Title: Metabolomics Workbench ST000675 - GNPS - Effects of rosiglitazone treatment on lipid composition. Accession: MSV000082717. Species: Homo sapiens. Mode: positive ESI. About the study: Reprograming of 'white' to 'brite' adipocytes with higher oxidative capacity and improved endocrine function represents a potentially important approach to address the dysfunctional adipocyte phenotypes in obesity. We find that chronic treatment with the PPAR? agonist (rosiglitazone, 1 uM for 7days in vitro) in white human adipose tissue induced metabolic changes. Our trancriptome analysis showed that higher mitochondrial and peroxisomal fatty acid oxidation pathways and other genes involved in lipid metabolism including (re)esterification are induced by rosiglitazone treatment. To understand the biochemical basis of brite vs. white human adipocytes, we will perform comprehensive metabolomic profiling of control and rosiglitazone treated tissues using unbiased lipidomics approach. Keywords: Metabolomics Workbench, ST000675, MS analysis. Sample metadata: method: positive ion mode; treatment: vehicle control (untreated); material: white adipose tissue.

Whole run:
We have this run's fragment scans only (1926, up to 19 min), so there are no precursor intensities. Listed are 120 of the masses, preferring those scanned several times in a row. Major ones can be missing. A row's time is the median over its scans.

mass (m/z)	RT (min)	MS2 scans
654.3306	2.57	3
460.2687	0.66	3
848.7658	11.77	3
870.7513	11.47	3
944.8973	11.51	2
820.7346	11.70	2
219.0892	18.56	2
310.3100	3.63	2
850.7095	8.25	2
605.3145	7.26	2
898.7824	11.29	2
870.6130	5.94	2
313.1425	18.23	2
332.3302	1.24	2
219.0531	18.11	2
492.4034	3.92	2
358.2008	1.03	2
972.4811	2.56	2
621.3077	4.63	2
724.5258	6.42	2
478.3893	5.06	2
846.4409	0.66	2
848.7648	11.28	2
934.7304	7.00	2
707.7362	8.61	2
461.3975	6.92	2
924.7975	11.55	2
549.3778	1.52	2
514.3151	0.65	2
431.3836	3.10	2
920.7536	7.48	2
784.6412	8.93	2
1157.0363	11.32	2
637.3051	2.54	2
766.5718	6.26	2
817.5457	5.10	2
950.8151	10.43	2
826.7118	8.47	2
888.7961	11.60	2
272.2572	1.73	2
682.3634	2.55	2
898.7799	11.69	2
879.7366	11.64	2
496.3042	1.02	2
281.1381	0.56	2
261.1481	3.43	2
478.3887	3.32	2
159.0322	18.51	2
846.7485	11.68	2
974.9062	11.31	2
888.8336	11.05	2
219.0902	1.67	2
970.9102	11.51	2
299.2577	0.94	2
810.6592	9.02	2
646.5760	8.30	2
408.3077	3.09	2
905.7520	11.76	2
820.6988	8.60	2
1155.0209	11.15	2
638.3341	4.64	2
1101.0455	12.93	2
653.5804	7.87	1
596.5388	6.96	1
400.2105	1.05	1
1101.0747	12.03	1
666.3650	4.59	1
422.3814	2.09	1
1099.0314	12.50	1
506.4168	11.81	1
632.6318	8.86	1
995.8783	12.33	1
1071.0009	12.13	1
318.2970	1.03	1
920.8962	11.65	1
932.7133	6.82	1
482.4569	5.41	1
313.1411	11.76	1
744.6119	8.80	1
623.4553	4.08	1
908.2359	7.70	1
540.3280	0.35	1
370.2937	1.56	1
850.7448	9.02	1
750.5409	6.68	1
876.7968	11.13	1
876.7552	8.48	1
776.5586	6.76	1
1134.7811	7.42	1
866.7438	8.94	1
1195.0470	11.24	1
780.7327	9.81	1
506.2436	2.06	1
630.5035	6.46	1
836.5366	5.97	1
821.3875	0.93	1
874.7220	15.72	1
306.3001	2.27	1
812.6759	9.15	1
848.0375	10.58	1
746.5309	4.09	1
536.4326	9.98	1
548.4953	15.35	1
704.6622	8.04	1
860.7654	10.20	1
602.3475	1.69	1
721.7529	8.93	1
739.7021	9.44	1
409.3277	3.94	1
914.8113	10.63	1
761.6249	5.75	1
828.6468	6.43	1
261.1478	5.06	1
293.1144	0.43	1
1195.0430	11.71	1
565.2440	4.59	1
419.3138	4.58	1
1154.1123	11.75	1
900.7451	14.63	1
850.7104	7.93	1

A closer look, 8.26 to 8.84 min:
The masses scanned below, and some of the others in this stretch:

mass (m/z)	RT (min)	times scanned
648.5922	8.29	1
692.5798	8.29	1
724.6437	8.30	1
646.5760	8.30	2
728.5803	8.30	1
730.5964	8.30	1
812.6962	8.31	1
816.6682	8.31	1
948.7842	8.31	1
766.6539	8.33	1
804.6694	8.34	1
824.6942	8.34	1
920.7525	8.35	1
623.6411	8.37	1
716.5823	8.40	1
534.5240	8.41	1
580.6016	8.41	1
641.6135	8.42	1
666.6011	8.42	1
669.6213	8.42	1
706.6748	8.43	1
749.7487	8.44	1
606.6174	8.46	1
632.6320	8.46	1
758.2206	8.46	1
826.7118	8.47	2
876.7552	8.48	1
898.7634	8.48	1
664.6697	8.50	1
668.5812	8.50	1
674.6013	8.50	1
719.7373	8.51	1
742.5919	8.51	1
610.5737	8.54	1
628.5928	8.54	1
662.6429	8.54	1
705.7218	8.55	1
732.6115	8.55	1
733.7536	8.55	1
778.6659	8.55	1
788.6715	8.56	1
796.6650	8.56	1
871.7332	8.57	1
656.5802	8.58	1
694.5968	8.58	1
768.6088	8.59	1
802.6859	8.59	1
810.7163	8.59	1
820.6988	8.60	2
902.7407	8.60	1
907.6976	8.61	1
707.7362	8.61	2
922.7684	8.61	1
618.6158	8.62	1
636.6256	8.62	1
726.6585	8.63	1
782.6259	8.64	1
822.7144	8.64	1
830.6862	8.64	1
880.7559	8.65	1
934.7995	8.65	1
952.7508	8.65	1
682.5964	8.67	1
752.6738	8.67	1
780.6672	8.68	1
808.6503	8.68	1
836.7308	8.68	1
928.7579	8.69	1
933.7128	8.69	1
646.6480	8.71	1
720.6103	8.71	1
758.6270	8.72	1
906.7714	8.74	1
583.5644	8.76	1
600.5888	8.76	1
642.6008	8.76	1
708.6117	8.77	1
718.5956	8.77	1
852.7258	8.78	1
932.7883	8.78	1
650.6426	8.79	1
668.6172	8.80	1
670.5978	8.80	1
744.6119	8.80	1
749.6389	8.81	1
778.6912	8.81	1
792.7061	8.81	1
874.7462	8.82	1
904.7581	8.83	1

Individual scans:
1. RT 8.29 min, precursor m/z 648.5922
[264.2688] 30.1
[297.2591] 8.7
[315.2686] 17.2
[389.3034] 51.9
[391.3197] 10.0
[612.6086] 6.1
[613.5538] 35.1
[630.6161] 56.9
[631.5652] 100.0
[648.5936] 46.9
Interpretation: Composition C41H78NO4+; not identified further. (p = 0.97). Likely class: Glycerolipids.
Assigned peaks:
648.5936: precursor
631.5652: C41H75O4+ loss of NH3
613.5538: C41H73O3+ loss of H2O + NH3
391.3197: C25H43O3+
315.2686: C22H35O+
297.2591: C22H33+
264.2688: C18H34N+

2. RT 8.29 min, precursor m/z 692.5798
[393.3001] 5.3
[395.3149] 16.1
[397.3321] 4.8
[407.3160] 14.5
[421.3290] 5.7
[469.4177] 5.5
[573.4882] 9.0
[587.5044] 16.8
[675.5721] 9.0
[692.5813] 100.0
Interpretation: Composition C42H78NO6+; not identified further. (p = 0.91). Likely class: Glycerolipids.
Assigned peaks:
692.5813: precursor
587.5044: C38H67O4+
573.4882: C37H65O4+
421.3290: C26H45O4+
407.3160: C25H43O4+
397.3321: C24H45O4+
395.3149: C24H43O4+
393.3001: C24H41O4+

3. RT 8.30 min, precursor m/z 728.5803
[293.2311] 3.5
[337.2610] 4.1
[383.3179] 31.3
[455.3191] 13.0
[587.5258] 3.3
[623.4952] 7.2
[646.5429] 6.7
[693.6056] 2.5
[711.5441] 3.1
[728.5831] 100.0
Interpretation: Composition C45H78NO6+; not identified further. (p = 0.98). Likely class: Glycerolipids.
Assigned peaks:
728.5831: precursor
646.5429: C40H72NO5+ loss of C5H6O
623.4952: C40H65NO4+•
587.5258: C35H71O6+
455.3191: C29H43O4+
293.2311: C15H33O5+

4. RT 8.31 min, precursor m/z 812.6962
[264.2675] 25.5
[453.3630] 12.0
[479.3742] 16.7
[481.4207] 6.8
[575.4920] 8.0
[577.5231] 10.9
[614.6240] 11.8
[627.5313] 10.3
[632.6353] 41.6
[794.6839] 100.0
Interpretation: C48H94NO8+; most likely C48H93NO8 as [M+H]+. No structure assigned. (p = 0.99).
Assigned peaks:
794.6839: C48H92NO7+ loss of H2O
632.6353: C42H82NO2+
614.6240: C42H80NO+
577.5231: C37H69O4+
575.4920: C33H67O7+
264.2675: C18H34N+

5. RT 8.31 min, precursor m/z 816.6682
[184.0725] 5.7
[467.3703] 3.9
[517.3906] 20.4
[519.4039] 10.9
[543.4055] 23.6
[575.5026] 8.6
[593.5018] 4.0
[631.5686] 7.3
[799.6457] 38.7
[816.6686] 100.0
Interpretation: Ion formula probably C50H90NO7+.
Assigned peaks:
816.6686: precursor
799.6457: C50H87O7+ loss of NH3
631.5686: C41H75O4+
593.5018: C36H67NO5+•
575.5026: C37H67O4+
543.4055: C34H55O5+
519.4039: C32H55O5+
517.3906: C32H53O5+
467.3703: C28H51O5+

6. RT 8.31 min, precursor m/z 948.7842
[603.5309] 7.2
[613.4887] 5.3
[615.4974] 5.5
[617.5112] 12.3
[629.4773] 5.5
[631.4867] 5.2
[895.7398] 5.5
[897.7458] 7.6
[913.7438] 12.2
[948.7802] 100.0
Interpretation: Ion formula probably C57H106NO9+. (p = 0.53).
Assigned peaks:
948.7802: precursor
913.7438: C57H101O8+ loss of H2O + NH3
897.7458: C56H99NO7+•
895.7398: C57H99O7+ loss of 2 H2O + NH3
617.5112: C39H69O5+
615.4974: C39H67O5+
603.5309: C39H71O4+

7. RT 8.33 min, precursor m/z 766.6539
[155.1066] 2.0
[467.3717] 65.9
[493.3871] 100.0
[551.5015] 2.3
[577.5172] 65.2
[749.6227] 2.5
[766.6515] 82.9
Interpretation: Ion formula probably C46H88NO7+.
Assigned peaks:
766.6515: precursor
577.5172: C37H69O4+
493.3871: C30H53O5+
467.3717: C28H51O5+

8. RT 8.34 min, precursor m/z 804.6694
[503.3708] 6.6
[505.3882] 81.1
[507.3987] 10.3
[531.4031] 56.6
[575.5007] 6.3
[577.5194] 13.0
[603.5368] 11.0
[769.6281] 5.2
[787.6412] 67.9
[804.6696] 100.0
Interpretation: Ion formula probably C49H90NO7+.
Assigned peaks:
804.6696: precursor
787.6412: C49H87O7+ loss of NH3
603.5368: C39H71O4+
577.5194: C37H69O4+
575.5007: C37H67O4+
531.4031: C33H55O5+
505.3882: C31H53O5+
503.3708: C31H51O5+

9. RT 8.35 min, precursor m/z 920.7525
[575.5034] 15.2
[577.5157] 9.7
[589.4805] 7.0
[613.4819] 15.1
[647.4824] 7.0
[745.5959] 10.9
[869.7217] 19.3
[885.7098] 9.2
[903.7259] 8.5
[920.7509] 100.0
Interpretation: Ion formula probably C55H102NO9+. (p = 0.78). Likely class: Glycerolipids.
Assigned peaks:
920.7509: precursor
903.7259: C55H99O9+ loss of NH3
745.5959: C46H81O7+
589.4805: C37H65O5+
577.5157: C37H69O4+
575.5034: C37H67O4+

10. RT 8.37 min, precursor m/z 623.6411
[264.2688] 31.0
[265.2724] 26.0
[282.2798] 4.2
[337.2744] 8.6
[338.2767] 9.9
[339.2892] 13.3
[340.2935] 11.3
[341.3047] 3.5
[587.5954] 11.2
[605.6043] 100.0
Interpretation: Ion formula probably C40H83N2O2+. Another ion of the same compound would help confirm this. Much of the strong signal is not assigned to this ion.

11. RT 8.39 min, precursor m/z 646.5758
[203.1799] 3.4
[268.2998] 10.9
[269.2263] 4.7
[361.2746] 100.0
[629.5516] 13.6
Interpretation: Ion formula probably C41H76NO4+.
Assigned peaks:
629.5516: C41H73O4+ loss of NH3
361.2746: C23H37O3+
269.2263: C20H29+
268.2998: C18H38N+

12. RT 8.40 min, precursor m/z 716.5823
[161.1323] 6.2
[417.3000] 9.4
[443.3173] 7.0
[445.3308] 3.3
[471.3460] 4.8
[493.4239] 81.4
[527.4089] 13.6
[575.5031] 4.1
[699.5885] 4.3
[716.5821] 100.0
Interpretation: Ion formula probably C44H78NO6+.
Assigned peaks:
716.5821: precursor
575.5031: C37H67O4+
527.4089: C34H55O4+
493.4239: C31H57O4+
471.3460: C30H47O4+
445.3308: C28H45O4+
443.3173: C28H43O4+
417.3000: C26H41O4+
161.1323: C12H17+

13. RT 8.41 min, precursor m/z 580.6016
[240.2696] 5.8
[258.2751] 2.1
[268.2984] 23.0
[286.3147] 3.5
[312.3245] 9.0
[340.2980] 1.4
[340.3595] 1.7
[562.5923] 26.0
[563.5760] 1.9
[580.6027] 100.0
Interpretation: C38H78NO2+; most likely C38H77NO2 as [M+H]+. No structure assigned. (p = 0.97).
Possible structures for C38H77NO2 [M+H]+ (probability):
N-[(2S,3R)-3-hydroxyoctadecan-2-yl]icosanamide, CCCCCCCCCCCCCCCCCCCC(=O)NC(C)C(O)CCCCCCCCCCCCCCC (0.29)
N-(1-hydroxyoctadecan-2-yl)icosanamide, CCCCCCCCCCCCCCCCCCCC(=O)NC(CO)CCCCCCCCCCCCCCCC (0.10)
other (0.61)
Assigned peaks:
580.6027: precursor
563.5760: C38H75O2+ loss of NH3
562.5923: C38H76NO+ loss of H2O
340.3595: C22H46NO+
312.3245: C20H42NO+
268.2984: C18H38N+
240.2696: C16H34N+

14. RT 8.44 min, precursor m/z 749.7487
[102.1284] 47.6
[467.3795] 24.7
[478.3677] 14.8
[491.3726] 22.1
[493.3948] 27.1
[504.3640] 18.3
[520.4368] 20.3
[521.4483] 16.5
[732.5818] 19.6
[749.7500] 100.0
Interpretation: Low-mass fragments fit 102.1284 C6H16N+.

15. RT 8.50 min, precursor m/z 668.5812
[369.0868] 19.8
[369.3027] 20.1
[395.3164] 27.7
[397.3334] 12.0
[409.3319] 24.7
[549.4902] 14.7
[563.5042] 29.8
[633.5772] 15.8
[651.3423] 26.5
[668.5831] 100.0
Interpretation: Lipid: TG 37:1 (C40H74O6, [M+NH4]+).
Assigned peaks:
668.5831: precursor
563.5042: C36H67O4+
549.4902: C35H65O4+
409.3319: C25H45O4+
397.3334: C24H45O4+
395.3164: C24H43O4+
369.3027: C22H41O4+

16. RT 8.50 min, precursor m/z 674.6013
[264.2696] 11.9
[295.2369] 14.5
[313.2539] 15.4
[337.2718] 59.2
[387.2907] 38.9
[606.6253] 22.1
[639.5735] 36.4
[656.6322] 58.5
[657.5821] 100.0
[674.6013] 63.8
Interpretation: C43H80NO4+; most likely C43H76O4 as [M+NH4]+. No structure assigned. (p = 0.95). Likely class: Glycerolipids.
Assigned peaks:
674.6013: precursor
657.5821: C43H77O4+ loss of NH3
639.5735: C43H75O3+ loss of H2O + NH3
337.2718: C21H37O3+
313.2539: C22H33O+
264.2696: C18H34N+

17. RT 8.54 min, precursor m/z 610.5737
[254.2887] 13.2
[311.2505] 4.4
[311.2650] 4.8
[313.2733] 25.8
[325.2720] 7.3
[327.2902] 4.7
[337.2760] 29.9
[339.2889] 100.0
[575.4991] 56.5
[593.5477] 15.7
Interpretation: Ion formula probably C38H76NO4+.
Assigned peaks:
593.5477: C38H73O4+ loss of NH3
339.2889: C21H39O3+
327.2902: C20H39O3+
325.2720: C20H37O3+
313.2733: C19H37O3+

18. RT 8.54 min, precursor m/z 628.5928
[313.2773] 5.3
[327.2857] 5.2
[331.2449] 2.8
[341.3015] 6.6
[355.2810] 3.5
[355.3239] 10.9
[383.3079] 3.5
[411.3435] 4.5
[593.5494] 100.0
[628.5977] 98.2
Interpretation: Ion formula probably C40H79NNaO2+. Another ion of the same compound would help confirm this.

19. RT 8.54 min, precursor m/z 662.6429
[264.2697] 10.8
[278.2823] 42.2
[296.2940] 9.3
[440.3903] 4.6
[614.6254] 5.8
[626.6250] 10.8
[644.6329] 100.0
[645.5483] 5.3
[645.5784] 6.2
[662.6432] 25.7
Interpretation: A weak lead: Cer 43:2;O2, C43H83NO3, [M+H]+. (p = 0.58).
Assigned peaks:
662.6432: precursor
644.6329: C43H82NO2+ loss of H2O
626.6250: C43H80NO+ loss of 2 H2O
614.6254: C42H80NO+ loss of CH4O2
296.2940: C19H38NO+
278.2823: C19H36N+
264.2697: C18H34N+

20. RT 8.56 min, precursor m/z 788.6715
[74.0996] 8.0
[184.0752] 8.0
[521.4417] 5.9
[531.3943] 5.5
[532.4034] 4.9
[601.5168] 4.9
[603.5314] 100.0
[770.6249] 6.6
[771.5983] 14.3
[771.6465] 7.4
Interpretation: Ion formula probably C49H90NO6+.
Assigned peaks:
771.6465: C49H87O6+ loss of NH3
603.5314: C39H71O4+
601.5168: C39H69O4+
532.4034: C32H54NO5+
184.0752: C12H10NO+

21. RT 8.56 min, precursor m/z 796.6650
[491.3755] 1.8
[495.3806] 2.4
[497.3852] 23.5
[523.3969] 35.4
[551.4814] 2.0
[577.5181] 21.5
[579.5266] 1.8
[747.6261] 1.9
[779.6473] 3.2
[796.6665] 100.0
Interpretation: C47H90NO8+; most likely C47H86O8 as [M+NH4]+. No structure assigned. (p = 0.94). Likely class: Glycerolipids.
Possible structures for C47H86O8 [M+NH4]+ (probability):
CCCCCCCCC=CCCCCCCCC(=O)OCC(COC(=O)CCCCCCCCCCCCCCC)OC(=O)CCCCCCCC(=O)OC (in silico) (0.10)
CCCCCCCCC=CCCCCCCCC(=O)OC(COC(=O)CCCCCCCCCCCCCCC)COC(=O)CCCCCCCC(=O)OC (in silico) (0.08)
other (0.82)
Assigned peaks:
796.6665: precursor
577.5181: C37H69O4+
523.3969: C31H55O6+
497.3852: C29H53O6+

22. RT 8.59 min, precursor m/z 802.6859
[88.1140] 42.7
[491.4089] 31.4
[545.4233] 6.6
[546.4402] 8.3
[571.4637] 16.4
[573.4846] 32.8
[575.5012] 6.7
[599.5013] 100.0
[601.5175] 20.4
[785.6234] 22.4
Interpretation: Ion formula probably C50H92NO6+.
Assigned peaks:
601.5175: C39H69O4+
599.5013: C39H67O4+
575.5012: C37H67O4+
573.4846: C37H65O4+
571.4637: C36H61NO4+•
545.4233: C34H57O5+
491.4089: C31H55O4+

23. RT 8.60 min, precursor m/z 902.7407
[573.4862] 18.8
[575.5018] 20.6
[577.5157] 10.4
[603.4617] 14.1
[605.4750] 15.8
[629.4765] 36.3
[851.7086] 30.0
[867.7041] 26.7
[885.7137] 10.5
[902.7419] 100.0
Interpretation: Ion formula probably C55H100NO8+.
Assigned peaks:
902.7419: precursor
885.7137: C55H97O8+ loss of NH3
867.7041: C55H95O7+ loss of H2O + NH3
629.4765: C39H65O6+
605.4750: C37H65O6+
603.4617: C37H63O6+
577.5157: C37H69O4+
575.5018: C37H67O4+
573.4862: C37H65O4+

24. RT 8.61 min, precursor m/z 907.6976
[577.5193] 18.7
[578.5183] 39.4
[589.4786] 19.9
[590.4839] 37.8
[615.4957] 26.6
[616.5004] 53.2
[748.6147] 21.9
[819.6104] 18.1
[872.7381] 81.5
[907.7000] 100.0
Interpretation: Composition C55H96NaO8+; not identified further. (p = 0.97). Likely class: Glycerolipids. Another ion of the same compound would help confirm this.
Assigned peaks:
907.7000: precursor
819.6104: C50H84NaO7+ loss of C5H12O

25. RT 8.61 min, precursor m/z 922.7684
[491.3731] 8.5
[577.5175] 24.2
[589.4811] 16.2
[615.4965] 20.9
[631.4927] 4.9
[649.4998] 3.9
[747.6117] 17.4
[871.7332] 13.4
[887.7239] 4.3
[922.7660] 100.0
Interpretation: Ion formula probably C55H104NO9+.
Assigned peaks:
922.7660: precursor
747.6117: C46H83O7+
649.4998: C39H69O7+
589.4811: C37H65O5+
577.5175: C37H69O4+
491.3731: C30H51O5+

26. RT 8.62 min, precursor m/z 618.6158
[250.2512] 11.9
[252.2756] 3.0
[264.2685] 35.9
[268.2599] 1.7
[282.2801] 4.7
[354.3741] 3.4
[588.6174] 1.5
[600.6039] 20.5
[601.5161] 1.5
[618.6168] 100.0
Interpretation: Composition C41H80NO2+; not identified further. (p = 1.00). Likely class: Sphingolipids.
Assigned peaks:
618.6168: precursor
600.6039: C41H78NO+ loss of H2O
354.3741: C23H48NO+
282.2801: C18H36NO+
264.2685: C18H34N+
250.2512: C17H32N+

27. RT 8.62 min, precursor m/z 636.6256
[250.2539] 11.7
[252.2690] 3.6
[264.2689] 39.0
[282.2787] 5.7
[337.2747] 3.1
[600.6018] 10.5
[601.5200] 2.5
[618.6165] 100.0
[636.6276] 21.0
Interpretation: [M+H]+ of Cer 41:1;O2, C41H81NO3 (rule-based lipid annotation).
Assigned peaks:
636.6276: precursor
618.6165: C41H80NO2+ loss of H2O
282.2787: C18H36NO+
264.2689: C18H34N+
250.2539: C17H32N+

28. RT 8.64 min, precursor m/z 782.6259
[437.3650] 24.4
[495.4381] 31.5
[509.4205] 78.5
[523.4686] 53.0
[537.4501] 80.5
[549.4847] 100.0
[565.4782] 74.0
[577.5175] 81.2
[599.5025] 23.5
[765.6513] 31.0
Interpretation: Ion formula probably C49H84NO6+. (p = 0.55).
Assigned peaks:
599.5025: C39H67O4+
577.5175: C37H69O4+
549.4847: C35H65O4+
537.4501: C33H61O5+
523.4686: C33H63O4+
509.4205: C31H57O5+
495.4381: C31H59O4+

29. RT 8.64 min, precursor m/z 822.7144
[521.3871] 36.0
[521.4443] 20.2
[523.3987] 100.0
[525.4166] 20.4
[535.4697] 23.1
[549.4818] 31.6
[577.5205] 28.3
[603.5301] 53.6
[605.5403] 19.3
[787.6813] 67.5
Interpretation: Ion formula probably C50H96NO7+. (p = 0.55).
Assigned peaks:
787.6813: C50H91O6+ loss of H2O + NH3
605.5403: C38H71NO4+•
577.5205: C37H69O4+
535.4697: C34H63O4+
525.4166: C31H57O6+
523.3987: C31H55O6+

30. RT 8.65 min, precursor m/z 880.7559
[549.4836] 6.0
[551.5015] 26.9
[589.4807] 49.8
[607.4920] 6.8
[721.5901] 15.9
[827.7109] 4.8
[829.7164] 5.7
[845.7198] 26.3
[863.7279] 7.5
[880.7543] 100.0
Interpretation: Composition C53H102NO8+; not identified further. (p = 0.97).
Assigned peaks:
880.7543: precursor
863.7279: C53H99O8+ loss of NH3
845.7198: C53H97O7+ loss of H2O + NH3
829.7164: C52H95NO6+•
827.7109: C53H95O6+ loss of 2 H2O + NH3
721.5901: C43H79NO7+•
607.4920: C37H67O6+
551.5015: C35H67O4+
549.4836: C35H65O4+

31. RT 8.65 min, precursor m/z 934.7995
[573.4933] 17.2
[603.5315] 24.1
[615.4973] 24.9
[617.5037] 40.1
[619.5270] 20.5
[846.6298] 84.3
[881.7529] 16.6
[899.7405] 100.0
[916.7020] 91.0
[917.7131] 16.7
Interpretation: Ion formula probably C57H108NO8+. This scan alone may not settle the call.

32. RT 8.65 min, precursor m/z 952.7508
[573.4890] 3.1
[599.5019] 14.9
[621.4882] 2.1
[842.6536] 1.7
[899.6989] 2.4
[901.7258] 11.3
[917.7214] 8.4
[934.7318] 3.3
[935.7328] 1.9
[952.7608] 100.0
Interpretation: Ion formula probably C57H103NNaO8+. Another ion of the same compound would help confirm this. (p = 0.64).
Assigned peaks:
952.7608: precursor
935.7328: C57H100NaO8+ loss of NH3
621.4882: C39H66NaO4+

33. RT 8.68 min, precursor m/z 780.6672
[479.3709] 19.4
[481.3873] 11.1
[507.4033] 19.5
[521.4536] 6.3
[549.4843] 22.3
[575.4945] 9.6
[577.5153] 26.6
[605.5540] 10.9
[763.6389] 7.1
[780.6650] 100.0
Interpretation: Ion formula probably C47H90NO7+.
Assigned peaks:
780.6650: precursor
763.6389: C47H87O7+ loss of NH3
605.5540: C39H73O4+
577.5153: C37H69O4+
575.4945: C36H65NO4+•
549.4843: C35H65O4+
521.4536: C33H61O4+
507.4033: C31H55O5+
481.3873: C29H53O5+
479.3709: C29H51O5+

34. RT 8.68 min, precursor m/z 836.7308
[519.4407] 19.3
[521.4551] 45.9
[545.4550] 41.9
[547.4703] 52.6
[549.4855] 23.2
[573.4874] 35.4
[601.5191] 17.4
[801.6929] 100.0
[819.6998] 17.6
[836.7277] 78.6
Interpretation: Ion formula probably C51H98NO7+.
Assigned peaks:
836.7277: precursor
801.6929: C51H93O6+ loss of H2O + NH3
549.4855: C35H65O4+
547.4703: C35H63O4+
521.4551: C33H61O4+
519.4407: C33H59O4+

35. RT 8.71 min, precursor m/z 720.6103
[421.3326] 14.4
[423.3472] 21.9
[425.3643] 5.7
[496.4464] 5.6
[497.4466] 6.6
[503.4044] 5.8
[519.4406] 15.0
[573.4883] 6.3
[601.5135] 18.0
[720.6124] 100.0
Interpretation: Composition C44H82NO6+; not identified further. (p = 0.94). Likely class: Glycerolipids.
Assigned peaks:
720.6124: precursor
573.4883: C37H65O4+
519.4406: C33H59O4+
425.3643: C26H49O4+
423.3472: C26H47O4+
421.3326: C26H45O4+

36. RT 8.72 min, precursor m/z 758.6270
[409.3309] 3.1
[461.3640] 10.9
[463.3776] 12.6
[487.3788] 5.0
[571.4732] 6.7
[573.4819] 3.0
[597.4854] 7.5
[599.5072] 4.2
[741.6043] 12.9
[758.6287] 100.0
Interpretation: Composition C47H84NO6+; not identified further. (p = 0.92). Likely class: Glycerolipids.
Assigned peaks:
758.6287: precursor
741.6043: C47H81O6+ loss of NH3
599.5072: C39H67O4+
597.4854: C39H65O4+
571.4732: C37H63O4+
487.3788: C31H51O4+
463.3776: C29H51O4+
461.3640: C29H49O4+
409.3309: C25H45O4+

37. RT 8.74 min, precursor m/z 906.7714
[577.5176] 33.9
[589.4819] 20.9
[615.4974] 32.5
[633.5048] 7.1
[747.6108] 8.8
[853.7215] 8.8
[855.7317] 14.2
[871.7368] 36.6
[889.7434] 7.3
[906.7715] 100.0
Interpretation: Composition C55H104NO8+; not identified further. (p = 1.00). Likely class: Glycerolipids.
Assigned peaks:
906.7715: precursor
889.7434: C55H101O8+ loss of NH3
871.7368: C55H99O7+ loss of H2O + NH3
855.7317: C54H97NO6+•
747.6108: C46H83O7+
633.5048: C39H69O6+
589.4819: C37H65O5+
577.5176: C37H69O4+

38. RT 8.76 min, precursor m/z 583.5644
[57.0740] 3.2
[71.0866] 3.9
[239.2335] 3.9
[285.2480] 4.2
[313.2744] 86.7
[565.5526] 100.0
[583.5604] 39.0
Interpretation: Composition C37H75O4+; not identified further. (p = 1.00). Likely class: Glycerolipids.
Assigned peaks:
583.5604: precursor
565.5526: C37H73O3+ loss of H2O
313.2744: C19H37O3+

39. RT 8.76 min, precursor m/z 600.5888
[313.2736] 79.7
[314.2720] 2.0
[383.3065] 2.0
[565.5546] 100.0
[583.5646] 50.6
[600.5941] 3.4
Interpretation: C37H78NO4+; most likely C37H74O4 as [M+NH4]+. No structure assigned. (p = 0.99). Likely class: Glycerolipids.
Assigned peaks:
600.5941: precursor
583.5646: C37H75O4+ loss of NH3
565.5546: C37H73O3+ loss of H2O + NH3
313.2736: C19H37O3+

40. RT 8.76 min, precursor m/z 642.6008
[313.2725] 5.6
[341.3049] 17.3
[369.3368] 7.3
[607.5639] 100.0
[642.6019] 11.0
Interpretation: C39H80NO5+; most likely C39H76O5 as [M+NH4]+. No structure assigned. (p = 1.00). Likely class: Glycerolipids.
Assigned peaks:
642.6019: precursor
607.5639: C39H75O4+ loss of H2O + NH3
369.3368: C23H45O3+
341.3049: C21H41O3+
313.2725: C19H37O3+

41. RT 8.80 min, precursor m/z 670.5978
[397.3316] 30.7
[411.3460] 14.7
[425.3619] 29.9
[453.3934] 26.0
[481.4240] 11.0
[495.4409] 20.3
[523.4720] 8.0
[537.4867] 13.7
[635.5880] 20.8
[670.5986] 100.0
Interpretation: Composition C40H80NO6+; not identified further. (p = 0.95). Likely class: Glycerolipids.
Assigned peaks:
670.5986: precursor
537.4867: C34H65O4+
523.4720: C33H63O4+
495.4409: C31H59O4+
481.4240: C30H57O4+
453.3934: C28H53O4+
425.3619: C26H49O4+
411.3460: C25H47O4+
397.3316: C24H45O4+

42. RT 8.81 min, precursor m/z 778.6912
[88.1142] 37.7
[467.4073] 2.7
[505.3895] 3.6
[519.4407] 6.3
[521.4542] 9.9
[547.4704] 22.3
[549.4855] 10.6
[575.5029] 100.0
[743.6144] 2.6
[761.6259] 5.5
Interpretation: C48H92NO6+; most likely C48H88O6 as [M+NH4]+. No structure assigned. (p = 0.97). Likely class: Glycerolipids.
Assigned peaks:
575.5029: C37H67O4+
549.4855: C35H65O4+
547.4704: C35H63O4+
521.4542: C33H61O4+
519.4407: C33H59O4+

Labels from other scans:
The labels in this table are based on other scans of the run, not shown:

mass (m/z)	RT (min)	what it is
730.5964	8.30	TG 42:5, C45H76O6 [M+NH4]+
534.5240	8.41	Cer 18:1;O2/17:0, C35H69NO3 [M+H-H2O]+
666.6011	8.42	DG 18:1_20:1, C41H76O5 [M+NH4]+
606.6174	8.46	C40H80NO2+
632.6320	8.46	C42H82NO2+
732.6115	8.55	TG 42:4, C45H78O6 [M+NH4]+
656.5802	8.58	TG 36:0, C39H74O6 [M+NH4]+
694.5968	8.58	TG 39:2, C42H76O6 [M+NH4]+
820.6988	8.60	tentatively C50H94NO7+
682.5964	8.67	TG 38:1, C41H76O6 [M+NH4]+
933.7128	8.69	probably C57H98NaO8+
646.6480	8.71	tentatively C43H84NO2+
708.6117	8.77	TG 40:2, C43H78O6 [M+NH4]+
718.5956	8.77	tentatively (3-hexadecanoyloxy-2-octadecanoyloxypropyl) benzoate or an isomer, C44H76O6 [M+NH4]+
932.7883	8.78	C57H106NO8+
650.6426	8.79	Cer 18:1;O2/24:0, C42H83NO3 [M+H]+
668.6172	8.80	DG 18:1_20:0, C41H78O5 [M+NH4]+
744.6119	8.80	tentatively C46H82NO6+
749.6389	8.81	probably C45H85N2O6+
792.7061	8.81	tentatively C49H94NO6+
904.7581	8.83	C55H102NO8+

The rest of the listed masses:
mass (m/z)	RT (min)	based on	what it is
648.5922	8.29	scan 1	C41H78NO4+
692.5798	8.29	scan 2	C42H78NO6+
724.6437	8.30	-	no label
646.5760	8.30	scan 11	tentatively C41H76NO4+
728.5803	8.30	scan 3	C45H78NO6+
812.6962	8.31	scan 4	probably C48H93NO8 [M+H]+
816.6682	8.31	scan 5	tentatively C50H90NO7+
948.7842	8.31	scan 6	tentatively C57H106NO9+
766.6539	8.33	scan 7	tentatively C46H88NO7+
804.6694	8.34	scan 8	tentatively C49H90NO7+
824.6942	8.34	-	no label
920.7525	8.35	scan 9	tentatively C55H102NO9+
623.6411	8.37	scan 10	tentatively C40H83N2O2+ (the spectrum may be mixed)
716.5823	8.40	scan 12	tentatively C44H78NO6+
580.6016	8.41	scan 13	probably C38H77NO2 [M+H]+
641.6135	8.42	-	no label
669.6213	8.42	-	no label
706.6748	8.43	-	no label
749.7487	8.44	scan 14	no label
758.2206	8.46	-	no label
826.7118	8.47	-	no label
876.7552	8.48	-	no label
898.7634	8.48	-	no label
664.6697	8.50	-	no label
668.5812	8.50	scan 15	TG 37:1, C40H74O6 [M+NH4]+
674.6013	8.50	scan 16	probably C43H76O4 [M+NH4]+
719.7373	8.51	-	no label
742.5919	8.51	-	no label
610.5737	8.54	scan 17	tentatively C38H76NO4+
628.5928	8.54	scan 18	tentatively C40H79NNaO2+
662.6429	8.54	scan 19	tentatively Cer 43:2;O2, C43H83NO3 [M+H]+
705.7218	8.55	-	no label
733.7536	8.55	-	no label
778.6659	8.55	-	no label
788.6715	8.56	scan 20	tentatively C49H90NO6+
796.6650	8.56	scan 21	probably C47H86O8 [M+NH4]+
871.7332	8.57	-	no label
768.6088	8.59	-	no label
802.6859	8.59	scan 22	tentatively C50H92NO6+
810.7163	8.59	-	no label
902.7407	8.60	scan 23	tentatively C55H100NO8+
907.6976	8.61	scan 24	probably C55H96NaO8+
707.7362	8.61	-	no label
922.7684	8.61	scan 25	tentatively C55H104NO9+
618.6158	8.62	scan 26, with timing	probably [M+H-H2O]+ of the molecule that gives 636.6256 (Cer 41:1;O2)
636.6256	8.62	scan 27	Cer 41:1;O2, C41H81NO3 [M+H]+
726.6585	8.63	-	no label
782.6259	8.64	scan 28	tentatively C49H84NO6+
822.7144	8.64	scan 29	tentatively C50H96NO7+
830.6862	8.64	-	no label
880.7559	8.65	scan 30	C53H102NO8+
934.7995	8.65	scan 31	tentatively C57H108NO8+
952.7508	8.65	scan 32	tentatively C57H103NNaO8+
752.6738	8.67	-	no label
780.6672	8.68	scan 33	tentatively C47H90NO7+
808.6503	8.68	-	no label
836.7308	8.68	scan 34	tentatively C51H98NO7+
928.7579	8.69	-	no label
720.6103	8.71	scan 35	C44H82NO6+
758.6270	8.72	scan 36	C47H84NO6+
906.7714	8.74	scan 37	C55H104NO8+
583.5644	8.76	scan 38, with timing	probably [M+H]+ of the molecule that gives 600.5888 (C37H74O4)
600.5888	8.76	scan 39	probably C37H74O4 [M+NH4]+
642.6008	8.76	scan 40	probably C39H76O5 [M+NH4]+
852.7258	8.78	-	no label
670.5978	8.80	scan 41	C40H80NO6+
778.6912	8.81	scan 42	probably C48H88O6 [M+NH4]+
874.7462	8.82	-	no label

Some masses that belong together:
- At 8.62 min, 2 masses probably come from one molecule, Cer 41:1;O2 (C41H81NO3): 636.6256 [M+H]+ and 618.6158 [M+H-H2O]+.
- At 8.76 min, 2 masses probably come from one molecule, C37H74O4: 600.5888 [M+NH4]+ and 583.5644 [M+H]+.